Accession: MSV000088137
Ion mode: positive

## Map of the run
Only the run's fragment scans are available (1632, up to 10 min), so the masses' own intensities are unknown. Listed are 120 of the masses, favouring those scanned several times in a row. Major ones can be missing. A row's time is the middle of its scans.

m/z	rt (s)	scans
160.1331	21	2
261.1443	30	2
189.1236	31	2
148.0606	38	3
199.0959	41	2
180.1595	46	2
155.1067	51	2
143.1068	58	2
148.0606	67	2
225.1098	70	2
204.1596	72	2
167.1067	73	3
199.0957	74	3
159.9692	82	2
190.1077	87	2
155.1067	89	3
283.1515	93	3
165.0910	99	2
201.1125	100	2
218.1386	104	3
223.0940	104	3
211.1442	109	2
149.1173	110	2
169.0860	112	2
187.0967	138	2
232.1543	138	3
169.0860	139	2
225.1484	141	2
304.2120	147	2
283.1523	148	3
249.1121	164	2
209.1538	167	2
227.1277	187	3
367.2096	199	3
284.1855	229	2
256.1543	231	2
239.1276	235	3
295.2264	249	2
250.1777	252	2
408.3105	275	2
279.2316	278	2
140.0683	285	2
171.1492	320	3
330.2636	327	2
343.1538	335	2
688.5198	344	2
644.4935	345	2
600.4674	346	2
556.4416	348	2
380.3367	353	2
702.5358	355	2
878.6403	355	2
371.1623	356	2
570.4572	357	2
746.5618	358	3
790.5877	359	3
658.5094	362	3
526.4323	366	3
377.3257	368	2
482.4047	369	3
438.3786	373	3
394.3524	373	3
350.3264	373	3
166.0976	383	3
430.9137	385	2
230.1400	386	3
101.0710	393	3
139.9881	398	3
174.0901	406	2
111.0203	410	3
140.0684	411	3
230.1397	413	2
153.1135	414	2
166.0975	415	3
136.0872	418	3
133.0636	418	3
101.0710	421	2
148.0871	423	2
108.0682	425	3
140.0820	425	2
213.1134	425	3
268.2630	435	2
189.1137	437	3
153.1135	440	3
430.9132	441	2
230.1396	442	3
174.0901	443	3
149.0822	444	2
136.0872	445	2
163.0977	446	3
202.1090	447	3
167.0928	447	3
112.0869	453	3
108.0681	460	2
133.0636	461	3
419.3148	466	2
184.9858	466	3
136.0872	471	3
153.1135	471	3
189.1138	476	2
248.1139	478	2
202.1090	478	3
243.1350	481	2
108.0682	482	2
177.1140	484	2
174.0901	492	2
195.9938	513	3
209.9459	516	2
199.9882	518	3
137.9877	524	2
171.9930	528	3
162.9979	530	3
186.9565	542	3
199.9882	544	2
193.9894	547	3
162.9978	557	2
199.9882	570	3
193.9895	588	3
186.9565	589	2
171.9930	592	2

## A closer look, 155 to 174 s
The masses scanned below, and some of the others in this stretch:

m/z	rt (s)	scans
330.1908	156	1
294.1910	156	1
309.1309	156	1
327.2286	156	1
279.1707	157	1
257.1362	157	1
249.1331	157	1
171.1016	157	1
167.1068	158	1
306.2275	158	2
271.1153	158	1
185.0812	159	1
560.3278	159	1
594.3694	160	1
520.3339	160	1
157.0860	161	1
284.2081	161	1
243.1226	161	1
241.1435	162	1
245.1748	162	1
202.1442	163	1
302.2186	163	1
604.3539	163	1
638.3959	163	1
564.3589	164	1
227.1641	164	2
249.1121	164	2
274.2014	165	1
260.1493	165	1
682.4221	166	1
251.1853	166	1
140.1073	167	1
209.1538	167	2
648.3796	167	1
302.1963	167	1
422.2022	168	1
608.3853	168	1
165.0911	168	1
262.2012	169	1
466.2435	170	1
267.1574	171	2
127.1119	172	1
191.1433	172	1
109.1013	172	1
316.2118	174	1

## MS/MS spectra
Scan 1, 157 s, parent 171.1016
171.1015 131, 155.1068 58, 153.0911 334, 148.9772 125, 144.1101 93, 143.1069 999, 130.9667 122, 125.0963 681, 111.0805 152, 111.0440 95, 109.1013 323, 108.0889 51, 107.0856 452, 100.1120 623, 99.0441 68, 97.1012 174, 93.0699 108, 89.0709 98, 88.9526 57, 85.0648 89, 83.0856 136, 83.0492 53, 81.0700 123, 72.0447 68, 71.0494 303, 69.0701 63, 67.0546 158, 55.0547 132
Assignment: C9H15O3+; most likely C9H14O3 as [M+H]+. No structure assigned.
Peaks: 55.0547 C4H7+ | 67.0546 C5H7+ | 69.0701 C5H9+ | 71.0494 C4H7O+ | 81.0700 C6H9+ (C3H6O3 lost) | 83.0492 C5H7O+ (C4H8O2 lost) | 83.0856 C6H11+ (C3H4O3 lost) | 85.0648 C5H9O+ (C4H6O2 lost) | 93.0699 C7H9+ (C2H6O3 lost) | 97.1012 C7H13+ (C2H2O3 lost) | 99.0441 C5H7O2+ (C4H8O lost) | 107.0856 C8H11+ (CH2O2 + H2O lost) | 109.1013 C8H13+ (CH2O3 lost) | 111.0440 C6H7O2+ (C3H8O lost) | 111.0805 C7H11O+ (C2H4O2 lost) | 125.0963 C8H13O+ (CH2O2 lost) | 143.1069 C8H15O2+ (CO lost) | 153.0911 C9H13O2+ (H2O lost) | 171.1015 precursor

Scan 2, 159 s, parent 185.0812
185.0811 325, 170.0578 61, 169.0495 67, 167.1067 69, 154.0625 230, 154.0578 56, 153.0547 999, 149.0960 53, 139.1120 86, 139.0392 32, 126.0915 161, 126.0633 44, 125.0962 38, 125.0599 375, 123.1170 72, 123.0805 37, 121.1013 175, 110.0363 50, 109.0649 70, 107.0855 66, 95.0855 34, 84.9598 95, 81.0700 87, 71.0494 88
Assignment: C9H13O4+; most likely C9H12O4 as [M+H]+. No structure assigned.
Possible structures for C9H12O4 [M+H]+ (probability): 0.20 2,4,5-trimethoxyphenol, COc1cc(OC)c(OC)cc1O | 0.08 3,4,5-Trimethoxyphenol, COc1cc(O)cc(OC)c1OC | 0.72 not listed
Peaks: 71.0494 C4H7O+ | 81.0700 C6H9+ | 107.0855 C8H11+ (CH2O4 lost) | 109.0649 C7H9O+ (C2H4O3 lost) | 125.0599 C7H9O2+ (C2H4O2 lost) | 153.0547 C8H9O3+ (CH4O lost) | 154.0625 C8H10O3+• | 169.0495 C8H9O4+ (CH4 lost) | 185.0811 precursor

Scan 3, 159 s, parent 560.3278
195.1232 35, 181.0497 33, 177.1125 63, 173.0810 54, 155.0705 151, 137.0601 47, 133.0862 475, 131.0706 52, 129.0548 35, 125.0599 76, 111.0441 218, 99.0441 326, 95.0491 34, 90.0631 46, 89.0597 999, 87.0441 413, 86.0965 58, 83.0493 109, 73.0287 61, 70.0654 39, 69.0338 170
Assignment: C24H50NO13+; most likely C24H46O13 as [M+NH4]+. No structure assigned.
Peaks: 69.0338 C4H5O+ | 73.0287 C3H5O2+ | 83.0493 C5H7O+ | 87.0441 C4H7O2+ | 89.0597 C4H9O2+ | 99.0441 C5H7O2+ | 111.0441 C6H7O2+ | 125.0599 C7H9O2+ | 131.0706 C6H11O3+ | 133.0862 C6H13O3+ | 137.0601 C8H9O2+ | 155.0705 C8H11O3+ | 173.0810 C8H13O4+ | 177.1125 C8H17O4+

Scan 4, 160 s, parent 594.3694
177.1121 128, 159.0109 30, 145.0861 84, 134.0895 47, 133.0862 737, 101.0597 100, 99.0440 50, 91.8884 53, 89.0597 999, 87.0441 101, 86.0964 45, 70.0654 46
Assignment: C25H56NO14+; most likely C25H52O14 as [M+NH4]+. No structure assigned.
Possible structures for C25H52O14 [M+NH4]+ (probability): 0.07 OCCOCCOCCOCCOCCOCCOCC(O)COCCOCCOCCOCCOCCO (in silico) | 0.05 OCCOCCOCCOCCOCCOCCOCCOCCOCCOCCOCCOCC(O)CO (in silico) | 0.04 COC(O)COCCOCCOCCOCCOCCOCCOCCOCCOCCOCCOCCO | 0.03 OCCOCCOCCOCCOCCOCCOCCOCC(O)COCCOCCOCCOCCO (in silico) | 0.81 not listed
Peaks: 87.0441 C4H7O2+ | 89.0597 C4H9O2+ | 99.0440 C5H7O2+ | 101.0597 C5H9O2+ | 133.0862 C6H13O3+ | 145.0861 C7H13O3+ | 177.1121 C8H17O4+

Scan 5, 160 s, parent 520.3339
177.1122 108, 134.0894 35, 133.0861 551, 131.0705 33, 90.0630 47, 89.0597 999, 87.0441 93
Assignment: Level 2: undecaethylene glycol | C22H46O12 | [M+NH4]+ | OCCOCCOCCOCCOCCOCCOCCOCCOCCOCCOCCO.
Peaks: 87.0441 C4H7O2+ | 89.0597 C4H9O2+ from *CCOCCO | 131.0705 C6H11O3+ | 133.0861 C6H13O3+ from *CCOCCOCCO | 177.1122 C8H17O4+ from *CCOCCOCCOCCO

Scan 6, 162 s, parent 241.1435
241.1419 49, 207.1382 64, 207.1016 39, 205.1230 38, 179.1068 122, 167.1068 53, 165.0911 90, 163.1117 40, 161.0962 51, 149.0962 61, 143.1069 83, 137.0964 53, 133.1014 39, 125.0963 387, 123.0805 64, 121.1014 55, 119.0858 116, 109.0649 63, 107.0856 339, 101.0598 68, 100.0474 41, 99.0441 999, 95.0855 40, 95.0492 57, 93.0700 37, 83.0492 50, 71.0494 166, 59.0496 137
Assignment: Composition C13H21O4+; not identified further.
Peaks: 59.0496 C3H7O+ | 71.0494 C4H7O+ | 83.0492 C5H7O+ | 95.0492 C6H7O+ | 95.0855 C7H11+ | 99.0441 C5H7O2+ | 101.0598 C5H9O2+ | 107.0856 C8H11+ | 109.0649 C7H9O+ | 119.0858 C9H11+ | 121.1014 C9H13+ | 123.0805 C8H11O+ | 125.0963 C8H13O+ | 137.0964 C9H13O+ | 143.1069 C8H15O2+ (C5H6O2 lost) | 149.0962 C10H13O+ (C3H8O3 lost) | 161.0962 C11H13O+ | 165.0911 C10H13O2+ (C3H8O2 lost) | 167.1068 C10H15O2+ (C3H6O2 lost) | 179.1068 C11H15O2+ (C2H6O2 lost) | 241.1419 precursor

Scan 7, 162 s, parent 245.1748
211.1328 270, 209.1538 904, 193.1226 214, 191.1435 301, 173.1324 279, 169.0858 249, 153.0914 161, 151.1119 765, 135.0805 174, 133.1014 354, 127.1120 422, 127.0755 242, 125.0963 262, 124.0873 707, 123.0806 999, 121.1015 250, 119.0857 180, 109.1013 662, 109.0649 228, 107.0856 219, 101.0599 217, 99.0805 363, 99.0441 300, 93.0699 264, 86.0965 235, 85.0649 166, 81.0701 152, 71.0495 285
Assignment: C13H25O4+ fits the precursor's mass; [M+H]+ of C13H24O4. Structure not assigned.
Peaks: 71.0495 C4H7O+ | 81.0701 C6H9+ | 85.0649 C5H9O+ | 93.0699 C7H9+ | 99.0441 C5H7O2+ | 99.0805 C6H11O+ | 101.0599 C5H9O2+ | 107.0856 C8H11+ | 109.0649 C7H9O+ | 109.1013 C8H13+ | 119.0857 C9H11+ | 121.1015 C9H13+ | 123.0806 C8H11O+ | 125.0963 C8H13O+ | 127.0755 C7H11O2+ | 127.1120 C8H15O+ | 133.1014 C10H13+ | 151.1119 C10H15O+ | 173.1324 C13H17+ | 191.1435 C13H19O+ (3 H2O lost) | 193.1226 C12H17O2+ | 209.1538 C13H21O2+ (2 H2O lost) | 211.1328 C12H19O3+

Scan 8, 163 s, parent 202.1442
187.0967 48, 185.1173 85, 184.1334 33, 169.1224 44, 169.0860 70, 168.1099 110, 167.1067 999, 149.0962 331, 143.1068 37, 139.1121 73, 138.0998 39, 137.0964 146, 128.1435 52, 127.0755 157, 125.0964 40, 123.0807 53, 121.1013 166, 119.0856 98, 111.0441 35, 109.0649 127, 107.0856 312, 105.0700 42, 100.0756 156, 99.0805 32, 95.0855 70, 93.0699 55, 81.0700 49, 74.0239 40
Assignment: C10H20NO3+; most likely C10H16O3 as [M+NH4]+. No structure assigned.
Peaks: 81.0700 C6H9+ | 93.0699 C7H9+ | 95.0855 C7H11+ | 105.0700 C8H9+ | 107.0856 C8H11+ | 109.0649 C7H9O+ | 119.0856 C9H11+ | 121.1013 C9H13+ | 123.0807 C8H11O+ | 125.0964 C8H13O+ (C2H7NO2 lost) | 127.0755 C7H11O2+ (C3H9NO lost) | 137.0964 C9H13O+ | 139.1121 C9H15O+ (CH5NO2 lost) | 149.0962 C10H13O+ (2 H2O + NH3 lost) | 167.1067 C10H15O2+ (H2O + NH3 lost) | 185.1173 C10H17O3+ (NH3 lost)

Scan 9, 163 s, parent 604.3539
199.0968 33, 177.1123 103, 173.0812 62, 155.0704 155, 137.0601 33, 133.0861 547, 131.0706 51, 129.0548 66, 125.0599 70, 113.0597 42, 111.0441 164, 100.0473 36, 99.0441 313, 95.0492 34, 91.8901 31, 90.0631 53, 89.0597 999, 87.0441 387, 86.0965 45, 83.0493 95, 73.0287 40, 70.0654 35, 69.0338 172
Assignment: C26H54NO14+; most likely C26H50O14 as [M+NH4]+. No structure assigned.
Peaks: 69.0338 C4H5O+ | 83.0493 C5H7O+ | 87.0441 C4H7O2+ | 89.0597 C4H9O2+ | 99.0441 C5H7O2+ | 111.0441 C6H7O2+ | 113.0597 C6H9O2+ | 125.0599 C7H9O2+ | 129.0548 C6H9O3+ | 131.0706 C6H11O3+ | 133.0861 C6H13O3+ | 155.0704 C8H11O3+ | 173.0812 C8H13O4+ | 177.1123 C8H17O4+

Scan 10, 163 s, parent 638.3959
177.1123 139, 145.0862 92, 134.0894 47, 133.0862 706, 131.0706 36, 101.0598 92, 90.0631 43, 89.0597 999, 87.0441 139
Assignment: C27H60NO15+; most likely C27H56O15 as [M+NH4]+. No structure assigned.
Possible structures for C27H56O15 [M+NH4]+ (probability): 0.11 OCCOCCOCCOCCOCCOCCOCCOCCOCCOCCOCCOCOCCOCCO | 0.10 OCCOCCOCCOCCOCCOCCOCC(O)COCCOCCOCCOCCOCCOCCO (in silico) | 0.79 not listed
Peaks: 87.0441 C4H7O2+ | 89.0597 C4H9O2+ | 101.0598 C5H9O2+ | 133.0862 C6H13O3+ | 145.0862 C7H13O3+ | 177.1123 C8H17O4+

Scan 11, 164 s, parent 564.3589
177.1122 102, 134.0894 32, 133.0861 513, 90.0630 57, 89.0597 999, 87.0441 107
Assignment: Level 2: dodecaethylene glycol | C24H50O13 | [M+NH4]+ | OCCOCCOCCOCCOCCOCCOCCOCCOCCOCCOCCOCCO.
Peaks: 87.0441 C4H7O2+ | 89.0597 C4H9O2+ from *CCOCCO | 133.0861 C6H13O3+ from *CCOCCOCCO | 177.1122 C8H17O4+ from *CCOCCOCCOCCO

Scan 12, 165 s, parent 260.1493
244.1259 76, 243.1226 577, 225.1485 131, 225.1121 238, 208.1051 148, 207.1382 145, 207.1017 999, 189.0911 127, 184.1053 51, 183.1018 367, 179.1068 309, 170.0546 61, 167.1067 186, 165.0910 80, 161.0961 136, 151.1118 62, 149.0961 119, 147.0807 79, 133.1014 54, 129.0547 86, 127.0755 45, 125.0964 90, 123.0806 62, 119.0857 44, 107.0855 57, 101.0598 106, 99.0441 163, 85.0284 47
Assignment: Composition C12H22NO5+; not identified further.
Peaks: 85.0284 C4H5O2+ | 99.0441 C5H7O2+ | 101.0598 C5H9O2+ | 107.0855 C8H11+ | 119.0857 C9H11+ | 123.0806 C8H11O+ | 125.0964 C8H13O+ | 127.0755 C7H11O2+ | 129.0547 C6H9O3+ | 133.1014 C10H13+ | 147.0807 C10H11O+ | 149.0961 C10H13O+ | 151.1118 C10H15O+ | 161.0961 C11H13O+ | 165.0910 C10H13O2+ | 167.1067 C10H15O2+ (C2H7NO3 lost) | 179.1068 C11H15O2+ | 183.1018 C10H15O3+ (C2H7NO2 lost) | 189.0911 C12H13O2+ | 207.1017 C12H15O3+ (2 H2O + NH3 lost) | 225.1121 C12H17O4+ (H2O + NH3 lost) | 243.1226 C12H19O5+ (NH3 lost)

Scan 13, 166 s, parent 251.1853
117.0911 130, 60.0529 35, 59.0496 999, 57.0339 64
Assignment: C12H27O5+; most likely C12H26O5 as [M+H]+. No structure assigned.
Possible structures for C12H26O5 [M+H]+ (probability): 0.48 Tetrapropylene glycol, CC(O)COC(C)COC(C)COC(C)CO | 0.05 CC(O)COCC(C)OC(C)COCC(C)O | 0.04 1-[2-[2-(2-hydroxypropoxy)propoxy]propoxy]propan-2-ol, CC(O)COCC(C)OCC(C)OCC(C)O | 0.04 CC(O)COC(C)COCC(C)OCC(C)O | 0.39 not listed
Peaks: 57.0339 C3H5O+ | 59.0496 C3H7O+ | 117.0911 C6H13O2+

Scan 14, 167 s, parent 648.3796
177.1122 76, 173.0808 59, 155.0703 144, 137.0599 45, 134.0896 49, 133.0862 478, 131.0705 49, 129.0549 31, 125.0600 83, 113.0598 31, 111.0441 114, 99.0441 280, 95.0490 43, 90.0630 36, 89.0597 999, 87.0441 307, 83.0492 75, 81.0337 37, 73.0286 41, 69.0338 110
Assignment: C28H58NO15+; most likely C28H54O15 as [M+NH4]+. No structure assigned.
Possible structures for C28H54O15 [M+NH4]+ (probability): 0.14 OCCOCCOCCOCCOCCOCCOC1COC2C(OCCOCCOCCOCCOCCO)COC12 (in silico) | 0.86 not listed
Peaks: 69.0338 C4H5O+ | 73.0286 C3H5O2+ | 83.0492 C5H7O+ | 87.0441 C4H7O2+ | 89.0597 C4H9O2+ | 95.0490 C6H7O+ | 99.0441 C5H7O2+ | 111.0441 C6H7O2+ | 125.0600 C7H9O2+ | 131.0705 C6H11O3+ | 133.0862 C6H13O3+ | 137.0599 C8H9O2+ | 155.0703 C8H11O3+ | 173.0808 C8H13O4+ | 177.1122 C8H17O4+

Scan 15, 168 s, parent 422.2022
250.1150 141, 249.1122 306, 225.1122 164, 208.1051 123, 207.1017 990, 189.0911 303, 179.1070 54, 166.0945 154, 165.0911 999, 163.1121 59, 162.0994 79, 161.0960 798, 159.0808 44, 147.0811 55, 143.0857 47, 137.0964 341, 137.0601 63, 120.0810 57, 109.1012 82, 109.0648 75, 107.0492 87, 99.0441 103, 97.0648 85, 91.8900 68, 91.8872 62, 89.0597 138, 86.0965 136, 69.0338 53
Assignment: C18H32NO10+; most likely C18H28O10 as [M+NH4]+. No structure assigned.
Possible structures for C18H28O10 [M+NH4]+ (probability): 0.06 CC(=CC=CCC(C)C(O)CC(=O)O)C(=O)OC1OC(CO)C(O)C(O)C1O | 0.04 CC(=CC=CCC(C)C(CC(=O)O)OC1OC(CO)C(O)C(O)C1O)C(=O)O | 0.90 not listed
Peaks: 69.0338 C4H5O+ | 89.0597 C4H9O2+ | 97.0648 C6H9O+ | 99.0441 C5H7O2+ | 107.0492 C7H7O+ | 109.0648 C7H9O+ | 109.1012 C8H13+ | 137.0601 C8H9O2+ | 137.0964 C9H13O+ | 143.0857 C11H11+ | 147.0811 C10H11O+ | 159.0808 C11H11O+ | 161.0960 C11H13O+ | 163.1121 C11H15O+ | 165.0911 C10H13O2+ | 179.1070 C11H15O2+ | 189.0911 C12H13O2+ | 207.1017 C12H15O3+ | 225.1122 C12H17O4+

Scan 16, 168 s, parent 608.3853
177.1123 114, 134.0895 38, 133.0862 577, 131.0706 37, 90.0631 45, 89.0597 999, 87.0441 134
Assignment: Tentative: HO-PEG13-OH (C26H54O14, [M+NH4]+), OCCOCCOCCOCCOCCOCCOCCOCCOCCOCCOCCOCCOCCO, or a close isomer.
Peaks: 87.0441 C4H7O2+ | 89.0597 C4H9O2+ | 133.0862 C6H13O3+ | 177.1123 C8H17O4+

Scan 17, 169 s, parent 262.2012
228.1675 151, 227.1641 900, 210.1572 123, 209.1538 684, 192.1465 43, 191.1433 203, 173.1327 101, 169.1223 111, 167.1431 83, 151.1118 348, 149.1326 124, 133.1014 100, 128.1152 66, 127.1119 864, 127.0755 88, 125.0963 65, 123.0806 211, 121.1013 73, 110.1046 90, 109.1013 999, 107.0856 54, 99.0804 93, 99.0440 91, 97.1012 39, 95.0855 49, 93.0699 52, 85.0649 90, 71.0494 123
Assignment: C13H28NO4+; most likely C13H24O4 as [M+NH4]+. No structure assigned.
Possible structures for C13H24O4 [M+NH4]+ (probability): 0.11 CC(=O)CCC(O)C1(C)CCC(C(C)(C)O)O1 | 0.89 not listed
Peaks: 71.0494 C4H7O+ | 85.0649 C5H9O+ | 93.0699 C7H9+ | 95.0855 C7H11+ | 99.0440 C5H7O2+ | 99.0804 C6H11O+ | 107.0856 C8H11+ | 109.1013 C8H13+ | 121.1013 C9H13+ | 123.0806 C8H11O+ | 125.0963 C8H13O+ | 127.0755 C7H11O2+ | 127.1119 C8H15O+ | 133.1014 C10H13+ | 149.1326 C11H17+ | 151.1118 C10H15O+ | 167.1431 C11H19O+ | 169.1223 C10H17O2+ | 173.1327 C13H17+ | 191.1433 C13H19O+ | 209.1538 C13H21O2+ (2 H2O + NH3 lost) | 227.1641 C13H23O3+ (H2O + NH3 lost)

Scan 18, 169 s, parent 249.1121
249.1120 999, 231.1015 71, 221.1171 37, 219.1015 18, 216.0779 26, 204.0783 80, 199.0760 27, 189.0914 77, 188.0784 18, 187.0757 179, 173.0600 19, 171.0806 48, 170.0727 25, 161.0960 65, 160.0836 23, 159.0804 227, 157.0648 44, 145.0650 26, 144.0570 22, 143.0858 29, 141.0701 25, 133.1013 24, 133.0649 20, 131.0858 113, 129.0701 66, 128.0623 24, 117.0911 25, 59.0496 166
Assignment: Composition C14H17O4+; not identified further.
Peaks: 59.0496 C3H7O+ | 117.0911 C6H13O2+ | 128.0623 C10H8+• | 129.0701 C10H9+ | 131.0858 C10H11+ | 133.0649 C9H9O+ | 133.1013 C10H13+ | 141.0701 C11H9+ | 143.0858 C11H11+ | 145.0650 C10H9O+ | 157.0648 C11H9O+ (C3H8O3 lost) | 159.0804 C11H11O+ (C3H6O3 lost) | 161.0960 C11H13O+ (C3H4O3 lost) | 170.0727 C12H10O+• | 171.0806 C12H11O+ (C2H6O3 lost) | 173.0600 C11H9O2+ (C3H8O2 lost) | 187.0757 C12H11O2+ (C2H6O2 lost) | 189.0914 C12H13O2+ (C2H4O2 lost) | 199.0760 C13H11O2+ | 204.0783 C12H12O3+• | 216.0779 C13H12O3+• | 219.1015 C13H15O3+ (CH2O lost) | 221.1171 C13H17O3+ (CO lost) | 231.1015 C14H15O3+ (H2O lost) | 249.1120 precursor

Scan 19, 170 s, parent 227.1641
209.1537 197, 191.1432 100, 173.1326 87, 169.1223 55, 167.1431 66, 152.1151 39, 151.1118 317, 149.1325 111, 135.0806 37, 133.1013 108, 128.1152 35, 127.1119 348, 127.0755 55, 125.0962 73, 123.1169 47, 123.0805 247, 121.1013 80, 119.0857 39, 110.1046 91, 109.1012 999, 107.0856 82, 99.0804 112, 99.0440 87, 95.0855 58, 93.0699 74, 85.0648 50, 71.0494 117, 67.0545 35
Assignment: Appears at about the same time as scan 7, and the two masses fit one molecule, C13H24O4, as [M+H]+ there and [M+H-H2O]+ here. That would make the ion C13H23O3+.
Peaks: 67.0545 C5H7+ | 71.0494 C4H7O+ | 85.0648 C5H9O+ | 93.0699 C7H9+ | 95.0855 C7H11+ | 99.0440 C5H7O2+ | 107.0856 C8H11+ | 109.1012 C8H13+ | 123.0805 C8H11O+ | 123.1169 C9H15+ | 125.0962 C8H13O+ | 127.0755 C7H11O2+ | 127.1119 C8H15O+ | 133.1013 C10H13+ | 151.1118 C10H15O+ (C3H8O2 lost) | 167.1431 C11H19O+ (C2H4O2 lost) | 169.1223 C10H17O2+ (C3H6O lost) | 191.1432 C13H19O+ (2 H2O lost) | 209.1537 C13H21O2+ (H2O lost)

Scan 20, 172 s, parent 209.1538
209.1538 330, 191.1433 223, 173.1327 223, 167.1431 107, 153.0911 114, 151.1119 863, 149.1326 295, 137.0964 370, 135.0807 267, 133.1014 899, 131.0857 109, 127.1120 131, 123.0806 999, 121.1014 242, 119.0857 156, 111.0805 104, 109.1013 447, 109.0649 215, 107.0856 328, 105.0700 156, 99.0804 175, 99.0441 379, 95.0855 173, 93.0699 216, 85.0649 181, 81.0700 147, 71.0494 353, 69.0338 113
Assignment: Comes out with scan 7, and the two masses fit one molecule, C13H24O4, as [M+H]+ there and [M+H-2H2O]+ here. The ion is then C13H21O2+.
Peaks: 69.0338 C4H5O+ | 71.0494 C4H7O+ | 81.0700 C6H9+ | 85.0649 C5H9O+ | 93.0699 C7H9+ | 95.0855 C7H11+ | 99.0441 C5H7O2+ | 99.0804 C6H11O+ | 105.0700 C8H9+ | 107.0856 C8H11+ | 109.0649 C7H9O+ | 109.1013 C8H13+ | 111.0805 C7H11O+ (C6H10O lost) | 119.0857 C9H11+ (C4H10O2 lost) | 121.1014 C9H13+ (C4H8O2 lost) | 123.0806 C8H11O+ (C5H10O lost) | 127.1120 C8H15O+ (C5H6O lost) | 131.0857 C10H11+ | 133.1014 C10H13+ (C3H8O2 lost) | 135.0807 C9H11O+ (C4H10O lost) | 137.0964 C9H13O+ (C4H8O lost) | 149.1326 C11H17+ (C2H4O2 lost) | 151.1119 C10H15O+ (C3H6O lost) | 153.0911 C9H13O2+ (C4H8 lost) | 167.1431 C11H19O+ (C2H2O lost) | 173.1327 C13H17+ (2 H2O lost) | 191.1433 C13H19O+ (H2O lost) | 209.1538 precursor

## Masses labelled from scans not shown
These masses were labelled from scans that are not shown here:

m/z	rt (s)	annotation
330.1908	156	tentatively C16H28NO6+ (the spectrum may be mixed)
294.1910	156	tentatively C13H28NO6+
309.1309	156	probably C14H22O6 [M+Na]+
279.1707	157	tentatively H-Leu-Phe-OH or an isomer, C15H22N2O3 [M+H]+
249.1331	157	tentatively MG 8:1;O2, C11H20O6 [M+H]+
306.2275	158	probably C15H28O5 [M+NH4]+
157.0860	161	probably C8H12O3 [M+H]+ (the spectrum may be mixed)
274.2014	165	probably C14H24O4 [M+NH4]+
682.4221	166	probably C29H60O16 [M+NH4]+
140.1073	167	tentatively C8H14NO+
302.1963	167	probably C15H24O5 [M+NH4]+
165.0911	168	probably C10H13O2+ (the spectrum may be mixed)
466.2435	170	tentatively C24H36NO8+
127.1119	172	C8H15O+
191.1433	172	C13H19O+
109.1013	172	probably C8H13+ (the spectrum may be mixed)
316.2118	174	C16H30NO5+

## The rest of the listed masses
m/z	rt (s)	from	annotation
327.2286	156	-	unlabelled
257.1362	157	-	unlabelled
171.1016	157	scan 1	probably C9H14O3 [M+H]+
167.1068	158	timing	probably [M+H-H2O]+ of the molecule that gives 202.1442 (C10H16O3)
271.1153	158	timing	probably [M+Na]+ of the molecule that gives 249.1331 (tentatively MG 8:1;O2)
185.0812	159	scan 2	probably C9H12O4 [M+H]+
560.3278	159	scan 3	probably C24H46O13 [M+NH4]+
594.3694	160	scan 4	probably C25H52O14 [M+NH4]+
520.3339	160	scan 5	putatively undecaethylene glycol, C22H46O12 [M+NH4]+, usually a lab contaminant
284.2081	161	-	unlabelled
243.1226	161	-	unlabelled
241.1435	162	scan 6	C13H21O4+
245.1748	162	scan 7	probably C13H24O4 [M+H]+
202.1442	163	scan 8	probably C10H16O3 [M+NH4]+
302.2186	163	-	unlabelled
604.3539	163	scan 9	probably C26H50O14 [M+NH4]+
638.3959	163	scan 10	probably C27H56O15 [M+NH4]+
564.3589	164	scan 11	putatively dodecaethylene glycol, C24H50O13 [M+NH4]+, usually a lab contaminant
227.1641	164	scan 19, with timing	probably [M+H-H2O]+ of the molecule that gives 245.1748 (C13H24O4)
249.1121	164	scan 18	C14H17O4+
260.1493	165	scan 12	C12H22NO5+
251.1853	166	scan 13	probably C12H26O5 [M+H]+
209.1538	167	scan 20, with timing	probably [M+H-2H2O]+ of the molecule that gives 245.1748 (C13H24O4)
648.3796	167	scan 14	probably C28H54O15 [M+NH4]+
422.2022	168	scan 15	probably C18H28O10 [M+NH4]+
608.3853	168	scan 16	tentatively HO-PEG13-OH or an isomer, C26H54O14 [M+NH4]+, usually a lab contaminant
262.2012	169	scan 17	probably C13H24O4 [M+NH4]+
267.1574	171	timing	probably [M+Na]+ of the molecule that gives 262.2012 (C13H24O4)

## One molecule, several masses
- At 157 s, 2 masses probably come from one molecule, tentatively MG 8:1;O2 (C11H20O6): 249.1331 [M+H]+ and 271.1153 [M+Na]+.
- At 162 s, 3 masses probably come from one molecule, C13H24O4: 245.1748 [M+H]+, 227.1641 [M+H-H2O]+ and 209.1538 [M+H-2H2O]+.
- At 163 s, 2 masses probably come from one molecule, C10H16O3: 202.1442 [M+NH4]+ and 167.1068 [M+H-H2O]+.
- At 169 s, 2 masses probably come from one molecule, C13H24O4: 262.2012 [M+NH4]+ and 267.1574 [M+Na]+.